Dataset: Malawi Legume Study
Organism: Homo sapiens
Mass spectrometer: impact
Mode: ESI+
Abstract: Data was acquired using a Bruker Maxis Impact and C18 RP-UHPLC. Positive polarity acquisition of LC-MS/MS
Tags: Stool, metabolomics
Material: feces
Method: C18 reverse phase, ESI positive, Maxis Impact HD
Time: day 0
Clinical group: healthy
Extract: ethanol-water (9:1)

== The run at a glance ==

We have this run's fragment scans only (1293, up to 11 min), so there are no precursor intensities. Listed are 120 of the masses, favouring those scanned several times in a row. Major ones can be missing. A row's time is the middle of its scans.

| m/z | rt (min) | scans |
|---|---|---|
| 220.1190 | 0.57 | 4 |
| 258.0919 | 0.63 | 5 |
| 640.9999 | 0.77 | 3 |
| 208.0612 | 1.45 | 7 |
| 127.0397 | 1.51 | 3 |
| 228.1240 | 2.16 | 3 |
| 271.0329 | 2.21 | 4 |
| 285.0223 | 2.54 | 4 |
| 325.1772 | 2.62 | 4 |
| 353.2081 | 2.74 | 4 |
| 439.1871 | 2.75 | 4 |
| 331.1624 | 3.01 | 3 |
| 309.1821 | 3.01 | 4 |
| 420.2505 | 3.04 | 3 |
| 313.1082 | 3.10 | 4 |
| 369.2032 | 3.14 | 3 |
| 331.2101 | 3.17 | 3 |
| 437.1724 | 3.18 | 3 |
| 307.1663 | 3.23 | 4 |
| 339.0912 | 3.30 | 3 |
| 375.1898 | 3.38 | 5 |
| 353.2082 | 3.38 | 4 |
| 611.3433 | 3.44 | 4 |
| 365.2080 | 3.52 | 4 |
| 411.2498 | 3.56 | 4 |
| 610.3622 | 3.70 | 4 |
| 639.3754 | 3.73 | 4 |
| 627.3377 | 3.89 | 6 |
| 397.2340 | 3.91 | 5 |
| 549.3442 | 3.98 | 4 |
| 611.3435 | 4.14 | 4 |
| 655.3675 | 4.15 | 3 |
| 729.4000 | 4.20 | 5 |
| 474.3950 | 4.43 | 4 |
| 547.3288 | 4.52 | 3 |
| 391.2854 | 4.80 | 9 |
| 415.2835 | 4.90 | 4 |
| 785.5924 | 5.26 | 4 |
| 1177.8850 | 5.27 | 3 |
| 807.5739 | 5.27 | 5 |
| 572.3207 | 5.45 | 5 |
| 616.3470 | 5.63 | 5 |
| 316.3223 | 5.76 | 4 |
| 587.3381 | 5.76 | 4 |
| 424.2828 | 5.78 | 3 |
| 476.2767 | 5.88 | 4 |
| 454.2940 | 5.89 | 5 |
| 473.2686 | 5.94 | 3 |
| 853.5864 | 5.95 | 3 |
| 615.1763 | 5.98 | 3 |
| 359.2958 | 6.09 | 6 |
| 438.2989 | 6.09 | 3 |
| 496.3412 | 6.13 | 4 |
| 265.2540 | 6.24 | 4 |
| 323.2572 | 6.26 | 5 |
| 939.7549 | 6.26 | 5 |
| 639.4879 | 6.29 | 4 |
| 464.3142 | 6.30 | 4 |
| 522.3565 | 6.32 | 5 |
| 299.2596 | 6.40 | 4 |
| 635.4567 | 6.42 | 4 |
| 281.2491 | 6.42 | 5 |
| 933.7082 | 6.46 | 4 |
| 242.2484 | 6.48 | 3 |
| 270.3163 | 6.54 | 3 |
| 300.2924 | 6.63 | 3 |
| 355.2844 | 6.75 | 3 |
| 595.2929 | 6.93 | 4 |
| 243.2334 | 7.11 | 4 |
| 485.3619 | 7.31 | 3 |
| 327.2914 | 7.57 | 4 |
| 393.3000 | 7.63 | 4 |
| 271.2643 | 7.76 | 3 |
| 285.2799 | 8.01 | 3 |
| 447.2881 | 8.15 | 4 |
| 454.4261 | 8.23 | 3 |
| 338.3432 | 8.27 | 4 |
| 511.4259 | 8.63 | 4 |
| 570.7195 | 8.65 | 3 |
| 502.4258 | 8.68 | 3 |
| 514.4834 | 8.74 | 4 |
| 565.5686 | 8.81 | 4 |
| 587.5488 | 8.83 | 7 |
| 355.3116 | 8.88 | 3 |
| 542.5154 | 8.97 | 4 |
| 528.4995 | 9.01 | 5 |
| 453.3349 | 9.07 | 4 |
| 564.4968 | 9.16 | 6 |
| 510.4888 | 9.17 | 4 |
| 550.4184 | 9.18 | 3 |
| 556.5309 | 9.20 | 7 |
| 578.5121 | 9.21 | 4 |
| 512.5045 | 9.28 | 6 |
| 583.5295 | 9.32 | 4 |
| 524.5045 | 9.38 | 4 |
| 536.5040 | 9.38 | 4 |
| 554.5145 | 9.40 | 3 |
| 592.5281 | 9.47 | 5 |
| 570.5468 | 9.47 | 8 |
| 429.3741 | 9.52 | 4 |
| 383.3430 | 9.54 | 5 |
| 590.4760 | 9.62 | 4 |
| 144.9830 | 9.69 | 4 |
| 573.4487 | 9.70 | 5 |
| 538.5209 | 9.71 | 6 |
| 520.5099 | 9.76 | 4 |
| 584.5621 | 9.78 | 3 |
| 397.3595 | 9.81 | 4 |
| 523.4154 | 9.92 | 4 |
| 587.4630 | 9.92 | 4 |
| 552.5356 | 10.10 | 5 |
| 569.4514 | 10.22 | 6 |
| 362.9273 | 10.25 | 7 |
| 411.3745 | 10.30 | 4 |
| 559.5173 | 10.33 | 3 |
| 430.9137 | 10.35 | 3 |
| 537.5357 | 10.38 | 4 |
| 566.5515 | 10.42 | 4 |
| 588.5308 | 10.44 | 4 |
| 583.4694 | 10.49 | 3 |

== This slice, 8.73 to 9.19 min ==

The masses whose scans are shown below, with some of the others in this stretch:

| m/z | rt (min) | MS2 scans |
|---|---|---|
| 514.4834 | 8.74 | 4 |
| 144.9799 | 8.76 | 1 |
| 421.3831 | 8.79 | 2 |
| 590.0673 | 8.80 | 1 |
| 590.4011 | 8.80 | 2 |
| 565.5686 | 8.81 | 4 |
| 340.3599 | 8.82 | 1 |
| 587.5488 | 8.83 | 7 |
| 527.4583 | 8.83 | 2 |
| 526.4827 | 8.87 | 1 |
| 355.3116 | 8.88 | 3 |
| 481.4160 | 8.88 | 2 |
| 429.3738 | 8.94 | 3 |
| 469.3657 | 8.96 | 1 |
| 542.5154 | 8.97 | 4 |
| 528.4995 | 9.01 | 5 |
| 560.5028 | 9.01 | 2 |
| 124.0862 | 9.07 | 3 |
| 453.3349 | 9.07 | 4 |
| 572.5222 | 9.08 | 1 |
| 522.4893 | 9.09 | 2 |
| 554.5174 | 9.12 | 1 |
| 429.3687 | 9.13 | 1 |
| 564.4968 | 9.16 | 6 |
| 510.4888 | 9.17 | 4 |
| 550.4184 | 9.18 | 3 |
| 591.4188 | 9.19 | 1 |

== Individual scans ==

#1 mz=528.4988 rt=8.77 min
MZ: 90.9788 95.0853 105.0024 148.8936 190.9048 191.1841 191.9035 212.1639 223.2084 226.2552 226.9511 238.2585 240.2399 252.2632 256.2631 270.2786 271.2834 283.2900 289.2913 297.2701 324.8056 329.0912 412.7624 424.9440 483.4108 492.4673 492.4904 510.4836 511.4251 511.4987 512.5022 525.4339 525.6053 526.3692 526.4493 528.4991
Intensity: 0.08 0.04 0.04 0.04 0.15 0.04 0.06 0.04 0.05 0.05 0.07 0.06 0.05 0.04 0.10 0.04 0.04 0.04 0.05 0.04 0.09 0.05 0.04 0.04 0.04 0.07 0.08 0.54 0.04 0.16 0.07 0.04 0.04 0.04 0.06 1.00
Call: Best ion formula, uncertain: C32H66NO4+.

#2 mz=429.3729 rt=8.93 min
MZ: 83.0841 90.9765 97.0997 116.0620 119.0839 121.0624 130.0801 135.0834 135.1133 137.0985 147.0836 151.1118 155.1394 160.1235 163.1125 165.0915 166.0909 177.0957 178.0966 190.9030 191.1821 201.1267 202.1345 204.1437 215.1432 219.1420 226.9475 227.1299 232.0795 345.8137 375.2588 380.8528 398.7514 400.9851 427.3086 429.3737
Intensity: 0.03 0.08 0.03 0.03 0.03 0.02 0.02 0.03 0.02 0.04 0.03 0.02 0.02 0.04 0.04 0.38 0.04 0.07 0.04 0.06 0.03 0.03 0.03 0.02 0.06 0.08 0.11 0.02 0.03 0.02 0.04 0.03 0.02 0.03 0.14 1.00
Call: Ion formula C29H49O2+; adduct and structure open.

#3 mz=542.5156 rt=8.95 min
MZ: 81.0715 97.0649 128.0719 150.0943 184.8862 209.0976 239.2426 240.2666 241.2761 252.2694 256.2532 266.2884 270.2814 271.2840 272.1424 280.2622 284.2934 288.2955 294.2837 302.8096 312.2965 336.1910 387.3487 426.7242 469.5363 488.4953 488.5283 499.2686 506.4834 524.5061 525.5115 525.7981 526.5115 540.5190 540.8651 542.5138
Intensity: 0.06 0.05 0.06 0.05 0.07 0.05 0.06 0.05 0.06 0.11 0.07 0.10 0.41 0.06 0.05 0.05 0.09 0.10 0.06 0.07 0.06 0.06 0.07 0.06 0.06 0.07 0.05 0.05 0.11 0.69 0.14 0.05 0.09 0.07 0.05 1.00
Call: Likely formula C33H67NO4 ([M+H]+, ion C33H68NO4+).
Peak assignments: m/z 542.5138 C33H68NO4+ (precursor) | m/z 524.5061 C33H66NO3+ (H2O lost) | m/z 387.3487 C23H47O4+ | m/z 280.2622 C18H34NO+ | m/z 270.2814 C17H36NO+ | m/z 252.2694 C17H34N+ | m/z 128.0719 C6H10NO2+ | m/z 97.0649 C6H9O+

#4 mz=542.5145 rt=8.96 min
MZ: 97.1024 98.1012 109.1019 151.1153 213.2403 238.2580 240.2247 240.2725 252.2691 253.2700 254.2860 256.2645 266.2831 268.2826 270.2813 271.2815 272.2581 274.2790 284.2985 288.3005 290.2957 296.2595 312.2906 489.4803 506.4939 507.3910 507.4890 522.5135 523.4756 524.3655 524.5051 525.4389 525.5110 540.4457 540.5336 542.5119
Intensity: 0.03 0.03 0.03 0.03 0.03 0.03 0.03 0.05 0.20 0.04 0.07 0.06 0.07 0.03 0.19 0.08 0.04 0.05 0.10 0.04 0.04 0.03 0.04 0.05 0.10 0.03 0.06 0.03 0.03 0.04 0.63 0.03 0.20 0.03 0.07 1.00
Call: Likely formula C33H67NO4 ([M+H]+, ion C33H68NO4+). Class: Sphingolipids.
Peak assignments: m/z 542.5119 C33H68NO4+ (precursor) | m/z 524.5051 C33H66NO3+ (H2O lost) | m/z 506.4939 C33H64NO2+ (2 H2O lost) | m/z 312.2906 C19H38NO2+ | m/z 296.2595 C18H34NO2+ | m/z 272.2581 C16H34NO2+ | m/z 270.2813 C17H36NO+ | m/z 266.2831 C18H36N+ | m/z 256.2645 C16H34NO+ | m/z 254.2860 C17H36N+ | m/z 252.2691 C17H34N+ | m/z 109.1019 C8H13+ | m/z 97.1024 C7H13+

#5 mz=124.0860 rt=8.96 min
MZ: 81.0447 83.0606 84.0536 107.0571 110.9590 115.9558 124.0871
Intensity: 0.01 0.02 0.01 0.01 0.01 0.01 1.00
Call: Ion formula C6H10N3+; adduct and structure open. A better scan would help confirm this.

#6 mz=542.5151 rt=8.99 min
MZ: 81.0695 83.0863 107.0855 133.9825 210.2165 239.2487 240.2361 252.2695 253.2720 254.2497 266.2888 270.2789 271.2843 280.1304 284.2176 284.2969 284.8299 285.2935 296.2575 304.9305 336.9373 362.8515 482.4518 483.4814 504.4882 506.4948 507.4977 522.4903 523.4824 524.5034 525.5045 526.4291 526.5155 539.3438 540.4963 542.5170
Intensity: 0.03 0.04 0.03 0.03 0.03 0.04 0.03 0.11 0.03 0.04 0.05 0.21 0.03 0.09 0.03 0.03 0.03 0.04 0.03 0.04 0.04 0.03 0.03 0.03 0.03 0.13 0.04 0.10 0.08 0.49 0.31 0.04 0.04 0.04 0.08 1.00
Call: Likely formula C33H67NO4 ([M+H]+, ion C33H68NO4+).
Peak assignments: m/z 542.5170 C33H68NO4+ (precursor) | m/z 524.5034 C33H66NO3+ (H2O lost) | m/z 506.4948 C33H64NO2+ (2 H2O lost) | m/z 483.4814 C31H63O3+ (C2H5NO lost) | m/z 296.2575 C18H34NO2+ | m/z 284.2969 C18H38NO+ | m/z 270.2789 C17H36NO+ | m/z 254.2497 C16H32NO+ | m/z 252.2695 C17H34N+ | m/z 107.0855 C8H11+ | m/z 83.0863 C6H11+ | m/z 81.0695 C6H9+

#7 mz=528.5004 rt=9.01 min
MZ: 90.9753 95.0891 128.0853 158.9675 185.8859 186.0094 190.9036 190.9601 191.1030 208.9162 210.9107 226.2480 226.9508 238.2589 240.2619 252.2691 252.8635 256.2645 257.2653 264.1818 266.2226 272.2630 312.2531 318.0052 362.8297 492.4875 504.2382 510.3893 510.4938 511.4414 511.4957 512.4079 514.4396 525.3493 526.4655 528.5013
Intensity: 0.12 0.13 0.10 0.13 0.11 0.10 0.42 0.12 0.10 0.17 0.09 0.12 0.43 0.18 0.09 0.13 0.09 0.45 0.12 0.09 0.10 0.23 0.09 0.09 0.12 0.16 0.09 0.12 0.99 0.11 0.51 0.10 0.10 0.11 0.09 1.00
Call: Likely the lipid Cer 32:0;O3 (C32H65NO4, [M+H]+).

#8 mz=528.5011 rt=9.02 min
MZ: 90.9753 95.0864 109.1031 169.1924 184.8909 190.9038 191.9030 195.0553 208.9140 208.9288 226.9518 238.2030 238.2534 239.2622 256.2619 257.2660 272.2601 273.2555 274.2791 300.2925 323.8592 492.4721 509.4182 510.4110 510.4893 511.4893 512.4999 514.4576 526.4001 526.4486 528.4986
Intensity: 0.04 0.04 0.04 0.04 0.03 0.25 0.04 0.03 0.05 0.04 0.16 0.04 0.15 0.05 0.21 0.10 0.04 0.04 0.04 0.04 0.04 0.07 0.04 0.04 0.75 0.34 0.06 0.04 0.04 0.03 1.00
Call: Ion formula C32H66NO4+; adduct and structure open. A better scan would help confirm this.

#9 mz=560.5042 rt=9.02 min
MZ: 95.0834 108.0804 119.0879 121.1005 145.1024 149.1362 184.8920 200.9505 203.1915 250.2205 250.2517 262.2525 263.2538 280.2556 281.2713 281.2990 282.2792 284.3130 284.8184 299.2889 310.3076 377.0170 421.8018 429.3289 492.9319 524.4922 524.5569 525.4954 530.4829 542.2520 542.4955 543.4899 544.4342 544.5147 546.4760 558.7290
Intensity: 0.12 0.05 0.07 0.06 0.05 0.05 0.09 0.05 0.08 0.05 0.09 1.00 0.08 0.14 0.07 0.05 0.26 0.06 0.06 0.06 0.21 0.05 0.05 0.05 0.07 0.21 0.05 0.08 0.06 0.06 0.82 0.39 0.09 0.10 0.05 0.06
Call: A weak lead: Cer 36:4;O2, C36H65NO3, [M+H]+. A better scan would help confirm this.
Peak assignments: m/z 542.4955 C36H64NO2+ (H2O lost) | m/z 282.2792 C18H36NO+ | m/z 262.2525 C18H32N+ | m/z 145.1024 C11H13+ | m/z 121.1005 C9H13+ | m/z 108.0804 C7H10N+

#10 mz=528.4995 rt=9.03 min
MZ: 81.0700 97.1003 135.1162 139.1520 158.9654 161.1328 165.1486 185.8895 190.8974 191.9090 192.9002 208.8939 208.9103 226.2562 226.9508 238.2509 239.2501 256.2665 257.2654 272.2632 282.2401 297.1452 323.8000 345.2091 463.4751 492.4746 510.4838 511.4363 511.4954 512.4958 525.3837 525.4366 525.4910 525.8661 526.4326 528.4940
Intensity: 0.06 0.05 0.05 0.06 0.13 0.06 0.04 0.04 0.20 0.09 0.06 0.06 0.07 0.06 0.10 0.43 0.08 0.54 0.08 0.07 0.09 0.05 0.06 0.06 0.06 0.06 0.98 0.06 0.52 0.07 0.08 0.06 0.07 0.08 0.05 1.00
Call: Small ions: 161.1328 C12H17+, 81.0700 C6H9+. Formula: undetermined. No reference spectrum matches.

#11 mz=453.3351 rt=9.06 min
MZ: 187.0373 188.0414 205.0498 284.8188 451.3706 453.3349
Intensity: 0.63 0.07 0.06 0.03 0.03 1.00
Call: Best ion formula, uncertain: C30H45O3+. A better scan would help confirm this.

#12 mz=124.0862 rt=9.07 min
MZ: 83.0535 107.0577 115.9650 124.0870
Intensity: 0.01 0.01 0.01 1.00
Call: Best ion formula, uncertain: C6H10N3+. A better scan would help confirm this.

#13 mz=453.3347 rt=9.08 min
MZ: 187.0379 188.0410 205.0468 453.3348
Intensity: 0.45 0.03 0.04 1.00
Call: Best ion formula, uncertain: C30H45O3+. A better scan would help confirm this.

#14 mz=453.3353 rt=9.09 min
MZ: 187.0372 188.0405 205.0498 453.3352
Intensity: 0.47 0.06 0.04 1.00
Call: Best ion formula, uncertain: C28H46NaO3+.
Peak assignments: m/z 453.3352 C28H46NaO3+ (precursor) | m/z 187.0372 C9H8NaO3+
Candidates for C28H46O3 [M+Na]+, with the chance of each: Cc1c(O)cc2c(c1C=O)OC(C)(CCCC(C)CCCC(C)CCCC(C)C)CC2 (11%) | Cc1cc(O)c(C=O)c2c1OC(C)(CCCC(C)CCCC(C)CCCC(C)C)CC2 (10%) | CC(=O)c1c(O)ccc2c1OC(C)(CCCC(C)CCCC(C)CCCC(C)C)CC2 (6%) | CC(=O)c1cc2c(cc1O)OC(C)(CCCC(C)CCCC(C)CCCC(C)C)CC2 (4%) | not listed (69%)

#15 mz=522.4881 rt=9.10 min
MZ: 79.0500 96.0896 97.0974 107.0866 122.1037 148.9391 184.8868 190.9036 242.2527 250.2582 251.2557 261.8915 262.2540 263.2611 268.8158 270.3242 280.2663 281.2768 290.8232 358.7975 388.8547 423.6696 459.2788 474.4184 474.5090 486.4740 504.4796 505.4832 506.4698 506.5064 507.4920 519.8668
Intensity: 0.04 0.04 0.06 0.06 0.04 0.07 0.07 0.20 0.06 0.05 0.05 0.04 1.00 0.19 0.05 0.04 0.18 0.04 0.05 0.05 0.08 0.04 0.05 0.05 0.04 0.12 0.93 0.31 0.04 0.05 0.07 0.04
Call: A weak lead: Cer 33:2;O2, C33H63NO3, [M+H]+.
Peak assignments: m/z 504.4796 C33H62NO2+ (H2O lost) | m/z 280.2663 C18H34NO+ | m/z 262.2540 C18H32N+ | m/z 107.0866 C8H11+

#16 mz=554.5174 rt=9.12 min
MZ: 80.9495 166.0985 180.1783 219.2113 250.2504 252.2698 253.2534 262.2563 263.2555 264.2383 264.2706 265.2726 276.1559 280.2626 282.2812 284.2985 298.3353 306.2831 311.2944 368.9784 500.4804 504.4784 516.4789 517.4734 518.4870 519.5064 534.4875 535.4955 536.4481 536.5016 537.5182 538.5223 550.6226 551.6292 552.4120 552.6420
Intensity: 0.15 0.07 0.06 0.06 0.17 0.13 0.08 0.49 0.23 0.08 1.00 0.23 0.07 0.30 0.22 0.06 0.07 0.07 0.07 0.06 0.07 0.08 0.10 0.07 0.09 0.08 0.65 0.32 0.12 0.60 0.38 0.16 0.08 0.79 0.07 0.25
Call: Likely the lipid Cer 34:1;O3 (C34H67NO4, [M+H]+).

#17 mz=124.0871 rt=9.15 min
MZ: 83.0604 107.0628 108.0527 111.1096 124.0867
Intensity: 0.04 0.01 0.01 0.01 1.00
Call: Ion formula C6H10N3+; adduct and structure open.
Peak assignments: m/z 124.0867 C6H10N3+ (precursor) | m/z 83.0604 C4H7N2+ (C2H3N lost)

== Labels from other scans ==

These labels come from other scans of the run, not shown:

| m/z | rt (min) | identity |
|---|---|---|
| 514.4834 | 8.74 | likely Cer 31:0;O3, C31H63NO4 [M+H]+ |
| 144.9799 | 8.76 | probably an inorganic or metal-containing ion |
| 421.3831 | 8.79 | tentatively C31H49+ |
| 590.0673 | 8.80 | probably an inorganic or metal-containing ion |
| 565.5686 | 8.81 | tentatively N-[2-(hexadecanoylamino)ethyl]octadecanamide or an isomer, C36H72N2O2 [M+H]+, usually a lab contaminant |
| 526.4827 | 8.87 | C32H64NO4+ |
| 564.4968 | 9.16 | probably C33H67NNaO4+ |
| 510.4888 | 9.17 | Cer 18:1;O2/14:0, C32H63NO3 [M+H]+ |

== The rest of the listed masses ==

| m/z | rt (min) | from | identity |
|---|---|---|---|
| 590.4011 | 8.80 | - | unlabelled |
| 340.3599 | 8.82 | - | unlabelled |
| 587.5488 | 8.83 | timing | probably [M+Na]+ of the molecule that gives 565.5686 (tentatively N-[2-(hexadecanoylamino)ethyl]octadecanamide or an isomer), usually a lab contaminant |
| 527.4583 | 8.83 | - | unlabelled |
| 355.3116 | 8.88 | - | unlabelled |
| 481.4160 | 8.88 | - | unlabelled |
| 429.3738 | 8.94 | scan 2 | probably C29H49O2+ |
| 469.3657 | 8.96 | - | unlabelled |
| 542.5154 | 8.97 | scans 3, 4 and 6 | probably C33H67NO4 [M+H]+ |
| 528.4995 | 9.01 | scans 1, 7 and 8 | likely Cer 32:0;O3, C32H65NO4 [M+H]+ |
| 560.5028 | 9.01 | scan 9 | tentatively Cer 36:4;O2, C36H65NO3 [M+H]+ |
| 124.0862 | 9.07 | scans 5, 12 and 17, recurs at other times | probably C6H10N3+ (perhaps background, or a peak's tail) |
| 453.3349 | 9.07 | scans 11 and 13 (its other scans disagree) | tentatively C30H45O3+ |
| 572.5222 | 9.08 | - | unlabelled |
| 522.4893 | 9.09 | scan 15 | tentatively Cer 33:2;O2, C33H63NO3 [M+H]+ |
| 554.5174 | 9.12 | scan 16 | likely Cer 34:1;O3, C34H67NO4 [M+H]+ |
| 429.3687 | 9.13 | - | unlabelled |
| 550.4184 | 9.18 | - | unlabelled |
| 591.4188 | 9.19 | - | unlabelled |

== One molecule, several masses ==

- At 8.81 min, 2 masses probably come from one molecule, tentatively N-[2-(hexadecanoylamino)ethyl]octadecanamide or an isomer (C36H72N2O2), usually a lab contaminant: 565.5686 [M+H]+ and 587.5488 [M+Na]+.